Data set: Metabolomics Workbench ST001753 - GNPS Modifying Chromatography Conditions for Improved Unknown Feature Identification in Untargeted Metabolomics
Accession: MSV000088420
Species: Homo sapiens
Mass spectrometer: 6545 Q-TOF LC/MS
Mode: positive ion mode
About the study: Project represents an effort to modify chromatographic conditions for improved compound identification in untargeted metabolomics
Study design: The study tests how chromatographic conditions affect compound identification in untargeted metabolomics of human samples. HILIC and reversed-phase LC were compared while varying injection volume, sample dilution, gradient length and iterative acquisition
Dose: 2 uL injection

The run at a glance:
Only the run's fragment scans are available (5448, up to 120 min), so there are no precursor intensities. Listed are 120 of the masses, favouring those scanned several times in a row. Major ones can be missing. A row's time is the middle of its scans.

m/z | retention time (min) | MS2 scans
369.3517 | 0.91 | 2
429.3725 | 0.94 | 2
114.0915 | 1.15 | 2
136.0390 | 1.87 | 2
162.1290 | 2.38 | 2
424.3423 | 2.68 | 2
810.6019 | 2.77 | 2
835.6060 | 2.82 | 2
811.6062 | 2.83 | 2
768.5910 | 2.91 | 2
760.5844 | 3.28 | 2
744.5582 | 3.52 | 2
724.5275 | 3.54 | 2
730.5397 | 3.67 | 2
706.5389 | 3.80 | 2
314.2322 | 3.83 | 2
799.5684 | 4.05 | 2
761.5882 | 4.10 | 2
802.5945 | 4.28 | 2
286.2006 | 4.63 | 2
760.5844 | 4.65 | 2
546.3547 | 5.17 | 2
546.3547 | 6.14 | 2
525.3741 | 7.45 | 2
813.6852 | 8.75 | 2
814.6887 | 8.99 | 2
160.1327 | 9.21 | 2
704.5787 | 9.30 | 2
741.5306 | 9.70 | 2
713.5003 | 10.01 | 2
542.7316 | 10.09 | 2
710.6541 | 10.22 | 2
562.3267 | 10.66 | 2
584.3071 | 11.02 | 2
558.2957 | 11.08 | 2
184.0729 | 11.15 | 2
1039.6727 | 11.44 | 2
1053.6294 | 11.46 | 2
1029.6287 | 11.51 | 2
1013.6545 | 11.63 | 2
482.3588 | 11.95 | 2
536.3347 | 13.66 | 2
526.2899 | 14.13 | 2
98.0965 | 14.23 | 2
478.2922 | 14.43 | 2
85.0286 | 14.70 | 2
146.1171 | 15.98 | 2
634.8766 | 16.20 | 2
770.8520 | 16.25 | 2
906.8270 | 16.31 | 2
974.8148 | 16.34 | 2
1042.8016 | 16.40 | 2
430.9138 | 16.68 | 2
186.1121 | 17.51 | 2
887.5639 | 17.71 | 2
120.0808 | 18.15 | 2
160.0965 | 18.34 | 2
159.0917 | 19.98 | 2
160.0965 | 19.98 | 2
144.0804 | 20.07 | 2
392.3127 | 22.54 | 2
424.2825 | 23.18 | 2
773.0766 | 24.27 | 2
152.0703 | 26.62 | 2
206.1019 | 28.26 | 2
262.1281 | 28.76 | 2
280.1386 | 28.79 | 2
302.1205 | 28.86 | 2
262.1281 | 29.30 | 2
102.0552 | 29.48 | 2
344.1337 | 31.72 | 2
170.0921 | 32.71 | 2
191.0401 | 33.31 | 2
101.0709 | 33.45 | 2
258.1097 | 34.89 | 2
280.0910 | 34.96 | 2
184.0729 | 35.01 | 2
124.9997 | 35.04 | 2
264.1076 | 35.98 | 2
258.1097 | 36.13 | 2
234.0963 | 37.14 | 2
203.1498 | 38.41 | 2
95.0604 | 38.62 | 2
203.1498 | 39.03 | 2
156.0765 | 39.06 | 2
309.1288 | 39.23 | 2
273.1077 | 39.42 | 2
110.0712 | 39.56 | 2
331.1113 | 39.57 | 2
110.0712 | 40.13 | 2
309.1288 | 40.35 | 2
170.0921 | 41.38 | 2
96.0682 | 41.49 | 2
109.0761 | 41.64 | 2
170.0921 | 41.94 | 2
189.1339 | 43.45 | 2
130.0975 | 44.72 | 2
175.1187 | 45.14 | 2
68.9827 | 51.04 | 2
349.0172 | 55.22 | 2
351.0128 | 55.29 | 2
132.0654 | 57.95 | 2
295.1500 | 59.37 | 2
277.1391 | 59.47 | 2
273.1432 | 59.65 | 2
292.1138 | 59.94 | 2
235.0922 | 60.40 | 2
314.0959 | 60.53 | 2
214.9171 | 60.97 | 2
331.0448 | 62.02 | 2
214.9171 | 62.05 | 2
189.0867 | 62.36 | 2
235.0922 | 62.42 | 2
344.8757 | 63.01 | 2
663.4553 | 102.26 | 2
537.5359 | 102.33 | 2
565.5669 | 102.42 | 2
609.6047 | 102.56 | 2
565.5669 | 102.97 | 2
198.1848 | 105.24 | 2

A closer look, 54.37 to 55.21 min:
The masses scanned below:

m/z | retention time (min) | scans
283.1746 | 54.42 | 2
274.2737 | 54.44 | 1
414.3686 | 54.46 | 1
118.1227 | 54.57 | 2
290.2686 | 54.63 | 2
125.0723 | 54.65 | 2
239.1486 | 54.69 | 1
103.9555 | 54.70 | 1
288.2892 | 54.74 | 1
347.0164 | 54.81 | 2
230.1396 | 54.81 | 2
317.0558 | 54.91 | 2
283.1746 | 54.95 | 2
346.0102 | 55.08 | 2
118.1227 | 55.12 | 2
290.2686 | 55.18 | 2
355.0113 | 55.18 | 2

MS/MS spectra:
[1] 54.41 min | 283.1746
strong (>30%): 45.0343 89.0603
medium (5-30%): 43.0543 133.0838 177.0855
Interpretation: Tentatively Hexaethylene glycol, OCCOCCOCCOCCOCCOCCO (C12H26O7, [M+H]+). Likely class: Organooxygen compounds.
Ranked candidates for C12H26O7 [M+H]+: 69% Hexaethylene glycol, OCCOCCOCCOCCOCCOCCO | 31% not listed
Annotated peaks: 89.0603 C4H9O2+ | 45.0343 C2H5O+ | 43.0543 C3H7+

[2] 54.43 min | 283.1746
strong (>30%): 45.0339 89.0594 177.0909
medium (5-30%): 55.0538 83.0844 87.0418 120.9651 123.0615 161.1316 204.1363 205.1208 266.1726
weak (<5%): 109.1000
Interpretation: Tentatively Hexaethylene glycol, OCCOCCOCCOCCOCCOCCO (C12H26O7, [M+H]+). Likely class: Organooxygen compounds.
Ranked candidates for C12H26O7 [M+H]+: 65% Hexaethylene glycol, OCCOCCOCCOCCOCCOCCO | 35% not listed
Annotated peaks: 109.1000 C8H13+ | 89.0594 C4H9O2+ | 83.0844 C6H11+ | 55.0538 C4H7+ | 45.0339 C2H5O+

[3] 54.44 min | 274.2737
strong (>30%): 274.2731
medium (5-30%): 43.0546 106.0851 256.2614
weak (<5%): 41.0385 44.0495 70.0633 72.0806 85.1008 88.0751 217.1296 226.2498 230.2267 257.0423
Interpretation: [M+H]+ of C16H35NO2; a weak lead is Lauryldiethanolamine, CCCCCCCCCCCCN(CCO)CCO or something close to it.
Annotated peaks: 274.2731 C16H36NO2+ (precursor) | 256.2614 C16H34NO+ (loss of H2O) | 106.0851 C4H12NO2+ | 88.0751 C4H10NO+ | 85.1008 C6H13+ | 72.0806 C4H10N+ | 44.0495 C2H6N+ | 43.0546 C3H7+ | 41.0385 C3H5+

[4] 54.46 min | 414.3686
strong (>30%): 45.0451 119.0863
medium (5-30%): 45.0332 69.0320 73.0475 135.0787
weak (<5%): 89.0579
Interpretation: Low-mass fragments fit 119.0863 C9H11+, 45.0332 C2H5O+. Tentative formulas, best first: C23H48N3O3+, score 0.44.

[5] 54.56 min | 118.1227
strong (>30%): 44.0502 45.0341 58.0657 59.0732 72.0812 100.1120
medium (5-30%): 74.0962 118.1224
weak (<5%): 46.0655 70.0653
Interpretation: Likely N,N-Diethylethanolamine, CCN(CC)CCO (C6H15NO, [M+H]+). Likely class: Organonitrogen compounds.
Ranked candidates for C6H15NO [M+H]+: 80% N,N-Diethylethanolamine, CCN(CC)CCO | 20% not listed
Annotated peaks: 118.1224 C6H16NO+ (precursor) | 100.1120 C6H14N+ (loss of H2O) | 74.0962 C4H12N+ (loss of C2H4O) | 72.0812 C4H10N+ (loss of C2H6O) | 70.0653 C4H8N+ | 58.0657 C3H8N+ (loss of C3H8O) | 46.0655 C2H8N+ (loss of C4H8O) | 45.0341 C2H5O+ (loss of C4H11N) | 44.0502 C2H6N+ (loss of C4H10O)

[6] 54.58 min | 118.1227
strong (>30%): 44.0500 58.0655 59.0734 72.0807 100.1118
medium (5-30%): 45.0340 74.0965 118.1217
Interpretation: Likely N,N-Diethylethanolamine, CCN(CC)CCO (C6H15NO, [M+H]+). Likely class: Organonitrogen compounds.
Ranked candidates for C6H15NO [M+H]+: 80% N,N-Diethylethanolamine, CCN(CC)CCO | 20% not listed
Annotated peaks: 118.1217 C6H16NO+ (precursor) | 100.1118 C6H14N+ (loss of H2O) | 74.0965 C4H12N+ (loss of C2H4O) | 72.0807 C4H10N+ (loss of C2H6O) | 58.0655 C3H8N+ (loss of C3H8O) | 45.0340 C2H5O+ (loss of C4H11N) | 44.0500 C2H6N+ (loss of C4H10O)

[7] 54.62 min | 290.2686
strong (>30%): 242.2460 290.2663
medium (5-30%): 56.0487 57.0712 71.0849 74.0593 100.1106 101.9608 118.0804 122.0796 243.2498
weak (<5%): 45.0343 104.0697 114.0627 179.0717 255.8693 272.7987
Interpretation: Ion formula C16H36NO3+; adduct and structure open. A better scan would help confirm this.
Annotated peaks: 290.2663 C16H36NO3+ (precursor) | 242.2460 C15H32NO+ (loss of CH4O2) | 104.0697 C4H10NO2+ | 74.0593 C3H8NO+ | 71.0849 C5H11+ | 56.0487 C3H6N+ | 45.0343 C2H5O+

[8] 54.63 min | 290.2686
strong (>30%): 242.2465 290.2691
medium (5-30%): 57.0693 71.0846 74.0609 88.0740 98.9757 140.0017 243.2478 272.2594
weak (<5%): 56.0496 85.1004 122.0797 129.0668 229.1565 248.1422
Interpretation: [M+H]+ of C16H35NO3; a weak lead is N,N-bis(2-hydroxyethyl)dodecan-1-amine oxide, CCCCCCCCCCCC[N+]([O-])(CCO)CCO or something close to it. Likely class: Organonitrogen compounds.
Ranked candidates for C16H35NO3 [M+H]+: 30% N,N-bis(2-hydroxyethyl)dodecan-1-amine oxide, CCCCCCCCCCCC[N+]([O-])(CCO)CCO | 70% not listed
Annotated peaks: 290.2691 C16H36NO3+ (precursor) | 272.2594 C16H34NO2+ (loss of H2O) | 242.2465 C15H32NO+ (loss of CH4O2) | 85.1004 C6H13+ | 74.0609 C3H8NO+ | 71.0846 C5H11+ | 57.0693 C4H9+ | 56.0496 C3H6N+

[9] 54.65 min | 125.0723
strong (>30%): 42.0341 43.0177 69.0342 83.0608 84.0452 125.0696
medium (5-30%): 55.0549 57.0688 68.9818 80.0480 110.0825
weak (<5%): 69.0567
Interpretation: Precursor loses C2H2O to 83.0608. Low-mass fragments fit 83.0608 C4H7N2+, 69.0342 C4H5O+, 55.0549 C4H7+, 43.0177 C2H3O+, 42.0341 C2H4N+.

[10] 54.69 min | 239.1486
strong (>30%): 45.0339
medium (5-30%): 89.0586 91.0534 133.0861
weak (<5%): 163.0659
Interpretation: [M+H]+ of C10H22O6; probably pentaethylene glycol, OCCOCCOCCOCCOCCO or a near isomer. Likely class: Organooxygen compounds.
Ranked candidates for C10H22O6 [M+H]+: 38% pentaethylene glycol, OCCOCCOCCOCCOCCO | 62% not listed
Annotated peaks: 133.0861 C6H13O3+ | 91.0534 C7H7+ | 89.0586 C4H9O2+ | 45.0339 C2H5O+

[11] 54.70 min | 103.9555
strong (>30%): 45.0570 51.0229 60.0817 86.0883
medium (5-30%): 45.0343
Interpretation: Not annotated.

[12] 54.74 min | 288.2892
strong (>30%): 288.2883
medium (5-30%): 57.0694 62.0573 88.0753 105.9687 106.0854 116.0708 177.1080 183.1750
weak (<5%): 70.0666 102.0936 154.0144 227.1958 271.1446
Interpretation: Ion formula C17H38NO2+; adduct and structure open.

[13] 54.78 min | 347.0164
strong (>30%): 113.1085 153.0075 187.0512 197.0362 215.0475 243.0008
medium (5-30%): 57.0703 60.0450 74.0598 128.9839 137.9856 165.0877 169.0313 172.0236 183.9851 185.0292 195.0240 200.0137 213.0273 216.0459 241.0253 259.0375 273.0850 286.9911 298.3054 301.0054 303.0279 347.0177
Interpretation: Low-mass fragments fit 74.0598 C3H8NO+, 60.0450 C2H6NO+, 57.0703 C4H9+.

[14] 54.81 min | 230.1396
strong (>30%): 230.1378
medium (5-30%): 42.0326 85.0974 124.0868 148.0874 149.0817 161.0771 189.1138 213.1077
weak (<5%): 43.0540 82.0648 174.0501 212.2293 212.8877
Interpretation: Low-mass fragments fit 82.0648 C5H8N+, 43.0540 C3H7+.

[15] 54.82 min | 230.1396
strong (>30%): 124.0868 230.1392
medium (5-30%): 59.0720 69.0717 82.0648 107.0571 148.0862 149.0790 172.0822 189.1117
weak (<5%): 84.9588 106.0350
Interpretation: Ion formula C12H16N5+; adduct and structure open. Likely class: Diazines. A better scan would help confirm this.
Annotated peaks: 230.1392 C12H16N5+ (precursor) | 148.0862 C8H10N3+ (loss of C4H6N2) | 124.0868 C6H10N3+ | 82.0648 C5H8N+

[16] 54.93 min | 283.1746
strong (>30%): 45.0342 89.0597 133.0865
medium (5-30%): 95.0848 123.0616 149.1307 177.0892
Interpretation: Tentatively Hexaethylene glycol, OCCOCCOCCOCCOCCOCCO (C12H26O7, [M+H]+). Likely class: Organooxygen compounds.
Ranked candidates for C12H26O7 [M+H]+: 68% Hexaethylene glycol, OCCOCCOCCOCCOCCOCCO | 32% not listed
Annotated peaks: 133.0865 C6H13O3+ | 95.0848 C7H11+ | 89.0597 C4H9O2+ | 45.0342 C2H5O+

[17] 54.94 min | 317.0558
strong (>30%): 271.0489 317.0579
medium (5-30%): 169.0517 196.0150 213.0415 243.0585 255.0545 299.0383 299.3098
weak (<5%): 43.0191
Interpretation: Precursor loses CH2O2 to 271.0489. Tentative formulas, best first: C10H13N4O6S+, score 0.16; C12H15Cl2N4O2+, score 0.09.

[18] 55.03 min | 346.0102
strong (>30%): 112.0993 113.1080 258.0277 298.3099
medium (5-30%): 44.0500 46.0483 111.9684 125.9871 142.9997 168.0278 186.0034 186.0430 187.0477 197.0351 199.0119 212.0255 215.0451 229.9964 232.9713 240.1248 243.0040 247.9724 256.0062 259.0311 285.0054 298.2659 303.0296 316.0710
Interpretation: Low-mass fragments fit 113.1080 C6H13N2+, 44.0500 C2H6N+.

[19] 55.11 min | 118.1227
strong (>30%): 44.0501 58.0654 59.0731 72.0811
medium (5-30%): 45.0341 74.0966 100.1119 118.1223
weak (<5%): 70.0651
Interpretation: Likely N,N-Diethylethanolamine, CCN(CC)CCO (C6H15NO, [M+H]+). Likely class: Organonitrogen compounds.
Ranked candidates for C6H15NO [M+H]+: 80% N,N-Diethylethanolamine, CCN(CC)CCO | 20% not listed
Annotated peaks: 118.1223 C6H16NO+ (precursor) | 100.1119 C6H14N+ (loss of H2O) | 74.0966 C4H12N+ (loss of C2H4O) | 72.0811 C4H10N+ (loss of C2H6O) | 70.0651 C4H8N+ | 58.0654 C3H8N+ (loss of C3H8O) | 45.0341 C2H5O+ (loss of C4H11N) | 44.0501 C2H6N+ (loss of C4H10O)

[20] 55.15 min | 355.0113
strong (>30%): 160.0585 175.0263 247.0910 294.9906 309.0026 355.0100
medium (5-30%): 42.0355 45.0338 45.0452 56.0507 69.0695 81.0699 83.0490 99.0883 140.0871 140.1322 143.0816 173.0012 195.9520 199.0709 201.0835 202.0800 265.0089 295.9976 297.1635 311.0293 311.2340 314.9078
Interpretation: Ion formula probably C15H10ClF2N2O2S+.

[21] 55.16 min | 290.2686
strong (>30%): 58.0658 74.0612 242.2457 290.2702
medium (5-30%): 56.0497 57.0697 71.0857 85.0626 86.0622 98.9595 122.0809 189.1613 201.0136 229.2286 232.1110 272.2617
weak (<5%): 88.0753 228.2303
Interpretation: Ion formula C16H36NO3+; adduct and structure open. A better scan would help confirm this.

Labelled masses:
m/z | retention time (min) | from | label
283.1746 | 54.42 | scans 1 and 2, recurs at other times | tentatively Hexaethylene glycol, C12H26O7 [M+H]+, usually a lab contaminant (perhaps background, or a peak's tail)
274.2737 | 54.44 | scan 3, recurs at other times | tentatively Lauryldiethanolamine or an isomer, C16H35NO2 [M+H]+, usually a lab contaminant (perhaps background, or a peak's tail)
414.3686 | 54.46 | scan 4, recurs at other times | unlabelled (perhaps background, or a peak's tail)
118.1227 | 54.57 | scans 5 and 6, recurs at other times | likely N,N-Diethylethanolamine, C6H15NO [M+H]+, usually a lab contaminant (perhaps background, or a peak's tail)
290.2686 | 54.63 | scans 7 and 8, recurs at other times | tentatively N,N-bis(2-hydroxyethyl)dodecan-1-amine oxide or an isomer, C16H35NO3 [M+H]+, usually a lab contaminant (perhaps background, or a peak's tail)
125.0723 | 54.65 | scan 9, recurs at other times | unlabelled (perhaps background, or a peak's tail)
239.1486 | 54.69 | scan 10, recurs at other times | likely pentaethylene glycol or an isomer, C10H22O6 [M+H]+, usually a lab contaminant (perhaps background, or a peak's tail)
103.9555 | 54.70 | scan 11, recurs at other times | unlabelled (perhaps background, or a peak's tail)
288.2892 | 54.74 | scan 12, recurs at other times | probably C17H38NO2+ (perhaps background, or a peak's tail)
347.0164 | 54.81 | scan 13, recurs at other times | unlabelled (perhaps background, or a peak's tail)
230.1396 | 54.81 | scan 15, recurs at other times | probably C12H16N5+ (perhaps background, or a peak's tail)
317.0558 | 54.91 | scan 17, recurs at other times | unlabelled (perhaps background, or a peak's tail)
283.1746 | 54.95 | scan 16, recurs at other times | tentatively Hexaethylene glycol, C12H26O7 [M+H]+, usually a lab contaminant (perhaps background, or a peak's tail)
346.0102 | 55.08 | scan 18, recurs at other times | unlabelled (perhaps background, or a peak's tail)
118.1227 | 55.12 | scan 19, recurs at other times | likely N,N-Diethylethanolamine, C6H15NO [M+H]+, usually a lab contaminant (perhaps background, or a peak's tail)
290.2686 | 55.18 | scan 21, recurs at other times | probably C16H36NO3+ (perhaps background, or a peak's tail)
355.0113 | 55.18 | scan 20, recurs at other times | tentatively C15H10ClF2N2O2S+ (perhaps background, or a peak's tail)